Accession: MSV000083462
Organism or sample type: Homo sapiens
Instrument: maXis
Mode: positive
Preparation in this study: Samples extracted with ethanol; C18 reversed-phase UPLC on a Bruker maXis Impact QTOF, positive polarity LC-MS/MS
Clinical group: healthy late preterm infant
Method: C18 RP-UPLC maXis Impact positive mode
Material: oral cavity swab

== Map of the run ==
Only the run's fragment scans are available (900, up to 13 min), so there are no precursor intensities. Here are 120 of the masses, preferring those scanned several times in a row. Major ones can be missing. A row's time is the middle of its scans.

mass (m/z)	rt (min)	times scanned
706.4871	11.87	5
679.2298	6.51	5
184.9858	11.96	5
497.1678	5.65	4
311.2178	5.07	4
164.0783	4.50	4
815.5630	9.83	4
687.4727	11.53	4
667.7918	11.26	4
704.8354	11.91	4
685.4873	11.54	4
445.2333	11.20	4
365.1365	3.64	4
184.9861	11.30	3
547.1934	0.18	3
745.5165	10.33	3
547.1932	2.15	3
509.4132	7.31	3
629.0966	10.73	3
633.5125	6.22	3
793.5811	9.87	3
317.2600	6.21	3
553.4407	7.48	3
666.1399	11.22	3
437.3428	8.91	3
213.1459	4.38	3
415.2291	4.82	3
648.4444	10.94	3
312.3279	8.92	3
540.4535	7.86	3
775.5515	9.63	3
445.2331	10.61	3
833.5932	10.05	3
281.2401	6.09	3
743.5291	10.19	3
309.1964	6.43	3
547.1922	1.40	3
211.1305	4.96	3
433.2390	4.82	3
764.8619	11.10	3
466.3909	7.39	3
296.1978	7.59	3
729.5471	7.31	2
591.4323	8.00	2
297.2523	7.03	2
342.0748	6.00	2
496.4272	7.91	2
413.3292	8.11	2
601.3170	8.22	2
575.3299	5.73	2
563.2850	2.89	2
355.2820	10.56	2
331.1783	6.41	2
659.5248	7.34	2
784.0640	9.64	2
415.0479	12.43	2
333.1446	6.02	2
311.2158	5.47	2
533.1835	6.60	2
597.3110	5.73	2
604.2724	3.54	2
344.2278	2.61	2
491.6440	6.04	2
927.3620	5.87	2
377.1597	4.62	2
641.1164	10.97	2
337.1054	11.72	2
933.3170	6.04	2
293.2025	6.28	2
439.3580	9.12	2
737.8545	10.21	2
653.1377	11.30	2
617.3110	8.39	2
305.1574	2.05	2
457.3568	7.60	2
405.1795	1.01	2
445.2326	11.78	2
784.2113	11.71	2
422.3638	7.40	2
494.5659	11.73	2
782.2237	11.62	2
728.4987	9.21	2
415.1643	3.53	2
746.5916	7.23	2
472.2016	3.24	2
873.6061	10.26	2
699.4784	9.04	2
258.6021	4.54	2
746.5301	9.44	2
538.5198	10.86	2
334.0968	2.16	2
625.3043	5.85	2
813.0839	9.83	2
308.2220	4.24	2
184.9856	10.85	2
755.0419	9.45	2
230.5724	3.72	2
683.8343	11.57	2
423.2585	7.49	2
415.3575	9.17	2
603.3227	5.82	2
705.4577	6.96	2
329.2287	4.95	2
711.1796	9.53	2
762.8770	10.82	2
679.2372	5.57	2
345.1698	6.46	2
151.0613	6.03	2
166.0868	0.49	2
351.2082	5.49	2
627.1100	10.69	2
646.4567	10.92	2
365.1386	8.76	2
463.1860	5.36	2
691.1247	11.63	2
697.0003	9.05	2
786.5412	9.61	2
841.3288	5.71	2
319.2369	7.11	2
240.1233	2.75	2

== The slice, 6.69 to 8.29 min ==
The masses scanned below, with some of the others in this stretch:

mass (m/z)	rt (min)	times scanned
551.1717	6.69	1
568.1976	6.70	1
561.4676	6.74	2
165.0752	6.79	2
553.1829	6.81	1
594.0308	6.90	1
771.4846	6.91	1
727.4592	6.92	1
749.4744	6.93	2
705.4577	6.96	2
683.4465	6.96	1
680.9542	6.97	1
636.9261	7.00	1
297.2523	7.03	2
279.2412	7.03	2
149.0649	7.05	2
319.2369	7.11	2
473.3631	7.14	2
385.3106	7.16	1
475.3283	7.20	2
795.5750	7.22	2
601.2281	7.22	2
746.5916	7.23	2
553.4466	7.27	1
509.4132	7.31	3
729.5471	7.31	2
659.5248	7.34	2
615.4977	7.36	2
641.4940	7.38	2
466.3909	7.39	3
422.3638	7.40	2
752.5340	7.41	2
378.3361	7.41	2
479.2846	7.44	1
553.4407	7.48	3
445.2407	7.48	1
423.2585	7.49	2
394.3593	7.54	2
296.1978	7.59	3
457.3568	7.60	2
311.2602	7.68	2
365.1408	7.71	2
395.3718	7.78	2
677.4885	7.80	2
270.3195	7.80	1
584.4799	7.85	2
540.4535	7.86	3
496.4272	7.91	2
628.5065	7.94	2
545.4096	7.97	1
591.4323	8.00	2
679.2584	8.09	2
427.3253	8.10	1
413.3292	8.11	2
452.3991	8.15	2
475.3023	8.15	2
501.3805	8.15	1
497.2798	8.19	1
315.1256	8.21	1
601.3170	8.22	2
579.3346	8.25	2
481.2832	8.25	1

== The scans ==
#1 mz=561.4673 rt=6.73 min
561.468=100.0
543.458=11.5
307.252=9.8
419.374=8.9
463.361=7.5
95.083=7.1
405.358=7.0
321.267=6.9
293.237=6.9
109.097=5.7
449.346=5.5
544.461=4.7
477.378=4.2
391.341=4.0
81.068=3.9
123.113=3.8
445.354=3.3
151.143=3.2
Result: Losses from the precursor: H2O to 543.458. No confident formula. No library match.

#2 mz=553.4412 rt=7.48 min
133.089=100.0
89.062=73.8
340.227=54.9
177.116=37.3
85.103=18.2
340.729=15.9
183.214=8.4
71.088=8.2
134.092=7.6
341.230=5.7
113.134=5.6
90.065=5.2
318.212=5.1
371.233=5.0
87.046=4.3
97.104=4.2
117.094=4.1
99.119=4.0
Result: Ion formula probably C28H61N2O8+. Another ion of the same compound would help confirm this.
Peaks: 113.134: C8H17+; 87.046: C4H7O2+; 85.103: C6H13+

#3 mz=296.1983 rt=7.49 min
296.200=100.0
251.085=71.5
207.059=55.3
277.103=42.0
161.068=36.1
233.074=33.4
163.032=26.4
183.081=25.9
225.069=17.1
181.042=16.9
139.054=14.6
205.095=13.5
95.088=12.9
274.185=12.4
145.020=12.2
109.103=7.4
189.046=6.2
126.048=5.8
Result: Low-mass fragments fit 109.103 C8H13+, 95.088 C7H11+. No confident formula. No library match.

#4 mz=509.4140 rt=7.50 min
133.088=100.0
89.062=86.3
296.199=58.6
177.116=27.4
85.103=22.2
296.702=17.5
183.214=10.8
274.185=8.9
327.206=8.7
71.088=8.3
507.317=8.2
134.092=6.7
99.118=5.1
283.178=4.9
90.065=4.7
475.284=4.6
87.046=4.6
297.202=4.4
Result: Low-mass fragments fit 99.118 C7H15+, 89.062 C4H9O2+, 85.103 C6H13+. No confident formula. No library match.

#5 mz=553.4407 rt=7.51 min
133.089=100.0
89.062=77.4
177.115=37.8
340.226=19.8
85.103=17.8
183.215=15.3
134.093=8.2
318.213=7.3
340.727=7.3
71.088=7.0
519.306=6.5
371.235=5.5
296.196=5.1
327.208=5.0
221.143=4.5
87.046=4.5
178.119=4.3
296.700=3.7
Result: Ion formula probably C28H61N2O8+. Another ion of the same compound would help confirm this.

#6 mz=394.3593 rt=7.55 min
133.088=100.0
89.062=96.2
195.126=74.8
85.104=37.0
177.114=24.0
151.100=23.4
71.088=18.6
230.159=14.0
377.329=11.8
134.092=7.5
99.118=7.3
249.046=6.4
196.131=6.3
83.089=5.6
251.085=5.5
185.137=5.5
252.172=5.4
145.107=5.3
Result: Low-mass fragments fit 99.118 C7H15+, 89.062 C4H9O2+. No confident formula. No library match.

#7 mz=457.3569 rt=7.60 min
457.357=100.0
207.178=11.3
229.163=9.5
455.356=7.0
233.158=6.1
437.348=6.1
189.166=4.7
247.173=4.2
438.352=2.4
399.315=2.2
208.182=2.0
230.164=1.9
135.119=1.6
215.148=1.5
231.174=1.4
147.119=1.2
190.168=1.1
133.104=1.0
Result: Losses from the precursor: HF to 437.348. Low-mass fragments fit 135.119 C10H15+. No confident formula. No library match.

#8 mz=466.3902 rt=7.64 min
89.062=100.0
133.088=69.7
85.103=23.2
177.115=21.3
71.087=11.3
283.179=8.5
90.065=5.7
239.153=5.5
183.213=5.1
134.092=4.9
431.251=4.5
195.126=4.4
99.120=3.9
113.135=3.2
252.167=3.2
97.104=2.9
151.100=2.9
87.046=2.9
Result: Low-mass fragments fit 89.062 C4H9O2+, 85.103 C6H13+, 71.087 C5H11+. No confident formula. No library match.

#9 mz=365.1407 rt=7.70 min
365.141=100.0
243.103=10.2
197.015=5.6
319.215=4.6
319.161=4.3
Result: Ion formula probably C20H22NaO5+. A better scan would help confirm this.

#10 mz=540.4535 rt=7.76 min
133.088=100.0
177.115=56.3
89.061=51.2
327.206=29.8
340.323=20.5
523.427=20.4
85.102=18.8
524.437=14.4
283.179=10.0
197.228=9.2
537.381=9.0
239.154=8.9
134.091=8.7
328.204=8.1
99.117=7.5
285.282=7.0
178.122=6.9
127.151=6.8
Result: Ion formula probably C28H62NO8+. A better scan would help confirm this.
Peaks: 523.427: C28H59O8+; 327.206: C14H31O8+; 285.282: C18H37O2+; 197.228: C14H29+; 178.122: C11H16NO+; 99.117: C7H15+; 85.102: C6H13+

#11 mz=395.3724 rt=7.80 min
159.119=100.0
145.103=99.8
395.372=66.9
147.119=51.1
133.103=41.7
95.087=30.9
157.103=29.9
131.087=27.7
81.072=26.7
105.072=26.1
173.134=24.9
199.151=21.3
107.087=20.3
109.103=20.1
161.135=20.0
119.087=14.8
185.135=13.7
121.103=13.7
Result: Ion formula probably C29H47+. A better scan would help confirm this.
Peaks: 395.372: C29H47+ (precursor); 173.134: C13H17+; 161.135: C12H17+; 157.103: C12H13+; 147.119: C11H15+; 145.103: C11H13+; 133.103: C10H13+; 131.087: C10H11+; 121.103: C9H13+; 119.087: C9H11+; 109.103: C8H13+; 107.087: C8H11+; 105.072: C8H9+; 95.087: C7H11+; 81.072: C6H9+

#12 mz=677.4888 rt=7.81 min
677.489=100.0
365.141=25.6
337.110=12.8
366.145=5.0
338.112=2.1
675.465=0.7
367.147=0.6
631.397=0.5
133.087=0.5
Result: Ion formula probably C34H70NaO11+. Another ion of the same compound would help confirm this.

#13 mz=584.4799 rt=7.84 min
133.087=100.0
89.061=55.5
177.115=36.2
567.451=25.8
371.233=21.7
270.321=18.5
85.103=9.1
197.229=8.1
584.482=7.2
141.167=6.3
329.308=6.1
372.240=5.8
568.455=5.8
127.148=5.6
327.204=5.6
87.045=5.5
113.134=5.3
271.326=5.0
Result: Ion formula probably C30H66NO9+. A better scan would help confirm this.
Peaks: 567.451: C30H63O9+; 371.233: C16H35O9+; 327.204: C14H31O8+; 197.229: C14H29+; 133.087: C6H13O3+; 127.148: C9H19+; 113.134: C8H17+; 89.061: C4H9O2+; 87.045: C4H7O2+; 85.103: C6H13+

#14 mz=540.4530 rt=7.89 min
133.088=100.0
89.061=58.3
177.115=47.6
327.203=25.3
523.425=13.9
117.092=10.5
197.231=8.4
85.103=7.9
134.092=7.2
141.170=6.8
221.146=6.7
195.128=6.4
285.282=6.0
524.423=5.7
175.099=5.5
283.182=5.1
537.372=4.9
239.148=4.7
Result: Ion formula probably C28H62NO8+. A better scan would help confirm this.
Peaks: 524.423: C27H58NO8+; 523.425: C28H59O8+; 327.203: C14H31O8+; 285.282: C18H37O2+; 239.148: C10H23O6+; 117.092: C6H13O2+; 85.103: C6H13+

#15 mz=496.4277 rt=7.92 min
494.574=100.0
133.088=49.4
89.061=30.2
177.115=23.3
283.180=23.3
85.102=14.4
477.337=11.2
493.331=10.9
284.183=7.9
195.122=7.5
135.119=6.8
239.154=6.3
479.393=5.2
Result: Ion formula probably C26H58NO7+. A better scan would help confirm this.

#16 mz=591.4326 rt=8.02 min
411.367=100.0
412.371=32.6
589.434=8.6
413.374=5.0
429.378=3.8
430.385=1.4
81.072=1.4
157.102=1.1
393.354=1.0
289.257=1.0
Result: C35H59O7+; most likely C35H58O7 as [M+H]+. No structure assigned. A better scan would help confirm this.
Structure candidates for C35H58O7 [M+H]+, most likely first: CCC(CCC(C)C1CCC2C3C(=O)C=C4CC(OC5OC(CO)C(O)C(O)C5O)CCC4(C)C3CCC12C)C(C)C 0.34; other 0.66
Peaks: 411.367: C29H47O+

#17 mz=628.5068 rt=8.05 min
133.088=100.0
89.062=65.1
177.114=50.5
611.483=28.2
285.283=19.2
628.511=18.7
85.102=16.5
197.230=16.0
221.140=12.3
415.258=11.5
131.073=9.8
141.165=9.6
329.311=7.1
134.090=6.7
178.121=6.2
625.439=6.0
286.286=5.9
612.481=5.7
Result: Ion formula probably C32H70NO10+. A better scan would help confirm this.
Structure candidates for C32H66O10 [M+NH4]+, most likely first: CCCCCCCCCCCCCCOCCOCCOCCOCCOCCOCCOCCOCCOCCO 0.30; CCCCCCCCOCCOCCOCCOCCOCCOCCOCCOCCOCCOCCCCCC 0.04; CCCCCCCOCCOCCOCCOCCOCCOCCOCCOCCOCCOCCCCCCC 0.03; other 0.63
Peaks: 415.258: C18H39O10+; 221.140: C10H21O5+; 177.114: C8H17O4+; 141.165: C10H21+; 133.088: C6H13O3+; 89.062: C4H9O2+; 85.102: C6H13+

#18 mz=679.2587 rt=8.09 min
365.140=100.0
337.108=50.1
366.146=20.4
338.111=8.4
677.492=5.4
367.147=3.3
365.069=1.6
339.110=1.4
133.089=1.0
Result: Ranked ion formulas (unconfirmed): C33H43O15+, score 0.45. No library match.

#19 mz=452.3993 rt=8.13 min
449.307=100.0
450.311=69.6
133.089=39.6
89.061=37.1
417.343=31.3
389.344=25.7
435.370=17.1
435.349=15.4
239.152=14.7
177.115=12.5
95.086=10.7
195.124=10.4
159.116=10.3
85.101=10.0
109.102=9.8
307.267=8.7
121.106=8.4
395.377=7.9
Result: Ion formula probably C24H54NO6+. A better scan would help confirm this. Some main peaks are unassigned, so the spectrum may be mixed.

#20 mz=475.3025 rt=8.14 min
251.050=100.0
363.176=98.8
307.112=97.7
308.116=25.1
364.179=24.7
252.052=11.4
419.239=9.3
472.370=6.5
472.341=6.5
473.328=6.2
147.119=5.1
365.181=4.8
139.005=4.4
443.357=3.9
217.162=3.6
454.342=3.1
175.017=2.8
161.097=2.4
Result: C28H44O4P+; most likely C28H43O4P as [M+H]+. No structure assigned.
Peaks: 419.239: C24H36O4P+; 363.176: C20H28O4P+; 307.112: C16H20O4P+; 147.119: C11H15+

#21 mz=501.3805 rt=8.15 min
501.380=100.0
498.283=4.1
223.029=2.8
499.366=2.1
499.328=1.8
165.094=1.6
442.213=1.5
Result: Ion formula probably C26H54NaO7+. Another ion of the same compound would help confirm this.

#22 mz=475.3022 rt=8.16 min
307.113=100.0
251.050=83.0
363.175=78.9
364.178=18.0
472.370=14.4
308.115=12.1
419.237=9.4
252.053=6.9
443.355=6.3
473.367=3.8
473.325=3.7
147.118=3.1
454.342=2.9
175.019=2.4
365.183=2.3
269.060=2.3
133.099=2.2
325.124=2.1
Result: C28H44O4P+; most likely C28H43O4P as [M+H]+. No structure assigned.
Peaks: 419.237: C24H36O4P+; 363.175: C20H28O4P+; 307.113: C16H20O4P+

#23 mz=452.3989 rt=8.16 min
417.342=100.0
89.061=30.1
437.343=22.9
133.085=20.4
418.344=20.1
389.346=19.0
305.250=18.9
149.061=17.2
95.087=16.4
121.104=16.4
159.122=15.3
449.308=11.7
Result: Ion formula probably C24H54NO6+. A better scan would help confirm this.

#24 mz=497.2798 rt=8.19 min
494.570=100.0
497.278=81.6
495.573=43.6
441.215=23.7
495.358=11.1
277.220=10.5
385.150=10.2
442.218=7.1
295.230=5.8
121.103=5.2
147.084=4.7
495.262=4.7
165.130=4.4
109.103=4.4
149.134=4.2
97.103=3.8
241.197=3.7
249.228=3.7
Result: Ion formula probably C24H41N4O5S+. A better scan would help confirm this. Some main peaks are unassigned, so the spectrum may be mixed.

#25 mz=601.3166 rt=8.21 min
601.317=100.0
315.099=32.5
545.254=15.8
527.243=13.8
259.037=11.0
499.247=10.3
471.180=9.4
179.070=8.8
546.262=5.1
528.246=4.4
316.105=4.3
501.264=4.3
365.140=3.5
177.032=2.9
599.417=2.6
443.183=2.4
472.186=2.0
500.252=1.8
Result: C28H51NaO10P+; most likely C28H51O10P as [M+Na]+. No structure assigned. A better scan would help confirm this.
Peaks: 601.317: C28H51NaO10P+ (precursor); 545.254: C24H43NaO10P+; 527.243: C24H41NaO9P+; 471.180: C20H33NaO9P+; 443.183: C19H33NaO8P+

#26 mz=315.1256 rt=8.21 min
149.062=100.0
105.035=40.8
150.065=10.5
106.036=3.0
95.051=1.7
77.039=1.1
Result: [M+H]+ of C18H18O5; probably Diethylene glycol dibenzoate, O=C(OCCOCCOC(=O)c1ccccc1)c1ccccc1 or a near isomer.
Structure candidates for C18H18O5 [M+H]+, most likely first: Diethylene glycol dibenzoate, O=C(OCCOCCOC(=O)c1ccccc1)c1ccccc1 0.45; other 0.55
Peaks: 149.062: C9H9O2+; 105.035: C7H5O+

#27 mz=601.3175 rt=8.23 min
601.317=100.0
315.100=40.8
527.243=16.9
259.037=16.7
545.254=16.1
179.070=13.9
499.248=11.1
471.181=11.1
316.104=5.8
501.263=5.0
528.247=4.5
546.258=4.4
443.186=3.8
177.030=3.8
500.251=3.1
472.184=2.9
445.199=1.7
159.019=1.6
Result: C28H51NaO10P+; most likely C28H51O10P as [M+Na]+. No structure assigned. A better scan would help confirm this.
Peaks: 601.317: C28H51NaO10P+ (precursor); 545.254: C24H43NaO10P+; 527.243: C24H41NaO9P+; 471.181: C20H33NaO9P+

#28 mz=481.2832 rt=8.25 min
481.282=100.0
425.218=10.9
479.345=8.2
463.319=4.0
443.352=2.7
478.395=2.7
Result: Ion formula probably C32H37N2O2+. A better scan would help confirm this.

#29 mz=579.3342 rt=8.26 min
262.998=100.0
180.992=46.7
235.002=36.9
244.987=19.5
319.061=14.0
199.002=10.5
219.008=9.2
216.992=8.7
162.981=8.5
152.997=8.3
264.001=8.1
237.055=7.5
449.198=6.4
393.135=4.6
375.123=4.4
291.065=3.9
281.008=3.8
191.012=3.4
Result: Comes out with scan 25, and the two masses fit one molecule, C28H51O10P, as [M+Na]+ there and [M+H]+ here. So this ion is probably C28H52O10P+.

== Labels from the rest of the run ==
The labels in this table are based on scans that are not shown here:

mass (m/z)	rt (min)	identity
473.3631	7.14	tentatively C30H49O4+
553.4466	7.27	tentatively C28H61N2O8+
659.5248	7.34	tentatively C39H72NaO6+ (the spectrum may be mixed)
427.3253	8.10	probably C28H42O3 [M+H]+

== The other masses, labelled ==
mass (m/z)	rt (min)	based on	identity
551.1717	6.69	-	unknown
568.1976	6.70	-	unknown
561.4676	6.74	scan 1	unknown
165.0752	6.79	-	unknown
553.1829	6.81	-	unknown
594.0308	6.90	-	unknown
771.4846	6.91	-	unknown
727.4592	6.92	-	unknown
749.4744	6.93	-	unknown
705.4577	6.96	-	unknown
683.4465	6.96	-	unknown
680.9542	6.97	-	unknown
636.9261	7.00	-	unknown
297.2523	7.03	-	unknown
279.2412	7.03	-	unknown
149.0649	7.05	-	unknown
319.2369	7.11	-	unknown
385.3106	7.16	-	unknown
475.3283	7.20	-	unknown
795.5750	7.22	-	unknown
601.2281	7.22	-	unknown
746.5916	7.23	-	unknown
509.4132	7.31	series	probably a PEG-type polymer or detergent, in a series with steps of C2H4O
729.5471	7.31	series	probably a PEG-type polymer or detergent, in a series with steps of C2H4O
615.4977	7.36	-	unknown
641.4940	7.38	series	probably a PEG-type polymer or detergent, in a series with steps of C2H4O
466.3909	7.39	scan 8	unknown
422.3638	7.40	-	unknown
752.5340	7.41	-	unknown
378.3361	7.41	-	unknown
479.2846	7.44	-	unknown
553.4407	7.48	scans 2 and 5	tentatively C28H61N2O8+
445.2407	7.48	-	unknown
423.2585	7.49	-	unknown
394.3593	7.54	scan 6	unknown
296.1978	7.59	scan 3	unknown
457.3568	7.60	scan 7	unknown
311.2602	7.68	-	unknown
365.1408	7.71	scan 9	tentatively C20H22NaO5+
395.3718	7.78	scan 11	tentatively C29H47+
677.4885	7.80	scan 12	tentatively C34H70NaO11+
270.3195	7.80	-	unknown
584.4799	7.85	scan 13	tentatively C30H66NO9+, in a PEG-type series, so probably a contaminant
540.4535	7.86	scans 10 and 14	tentatively C28H62NO8+, in a PEG-type series, so probably a contaminant
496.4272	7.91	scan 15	tentatively C26H58NO7+, in a PEG-type series, so probably a contaminant
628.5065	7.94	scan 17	tentatively C32H70NO10+, in a PEG-type series, so probably a contaminant
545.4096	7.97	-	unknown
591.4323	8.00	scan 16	probably C35H58O7 [M+H]+
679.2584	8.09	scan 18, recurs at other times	unknown (perhaps background, or a peak's tail)
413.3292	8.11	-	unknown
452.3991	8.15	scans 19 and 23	tentatively C24H54NO6+ (the spectrum may be mixed), in a PEG-type series, so probably a contaminant
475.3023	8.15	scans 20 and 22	probably C28H43O4P [M+H]+
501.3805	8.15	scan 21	tentatively C26H54NaO7+
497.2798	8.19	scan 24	tentatively C24H41N4O5S+ (the spectrum may be mixed)
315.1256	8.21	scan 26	likely Diethylene glycol dibenzoate or an isomer, C18H18O5 [M+H]+, usually a lab contaminant
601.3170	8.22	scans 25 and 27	probably C28H51O10P [M+Na]+
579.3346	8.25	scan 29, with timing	probably [M+H]+ of the molecule that gives 601.3170 (C28H51O10P)
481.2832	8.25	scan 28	tentatively C32H37N2O2+

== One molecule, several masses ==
- At 8.22 min, 2 masses probably come from one molecule, C28H51O10P: 601.3170 [M+Na]+ and 579.3346 [M+H]+.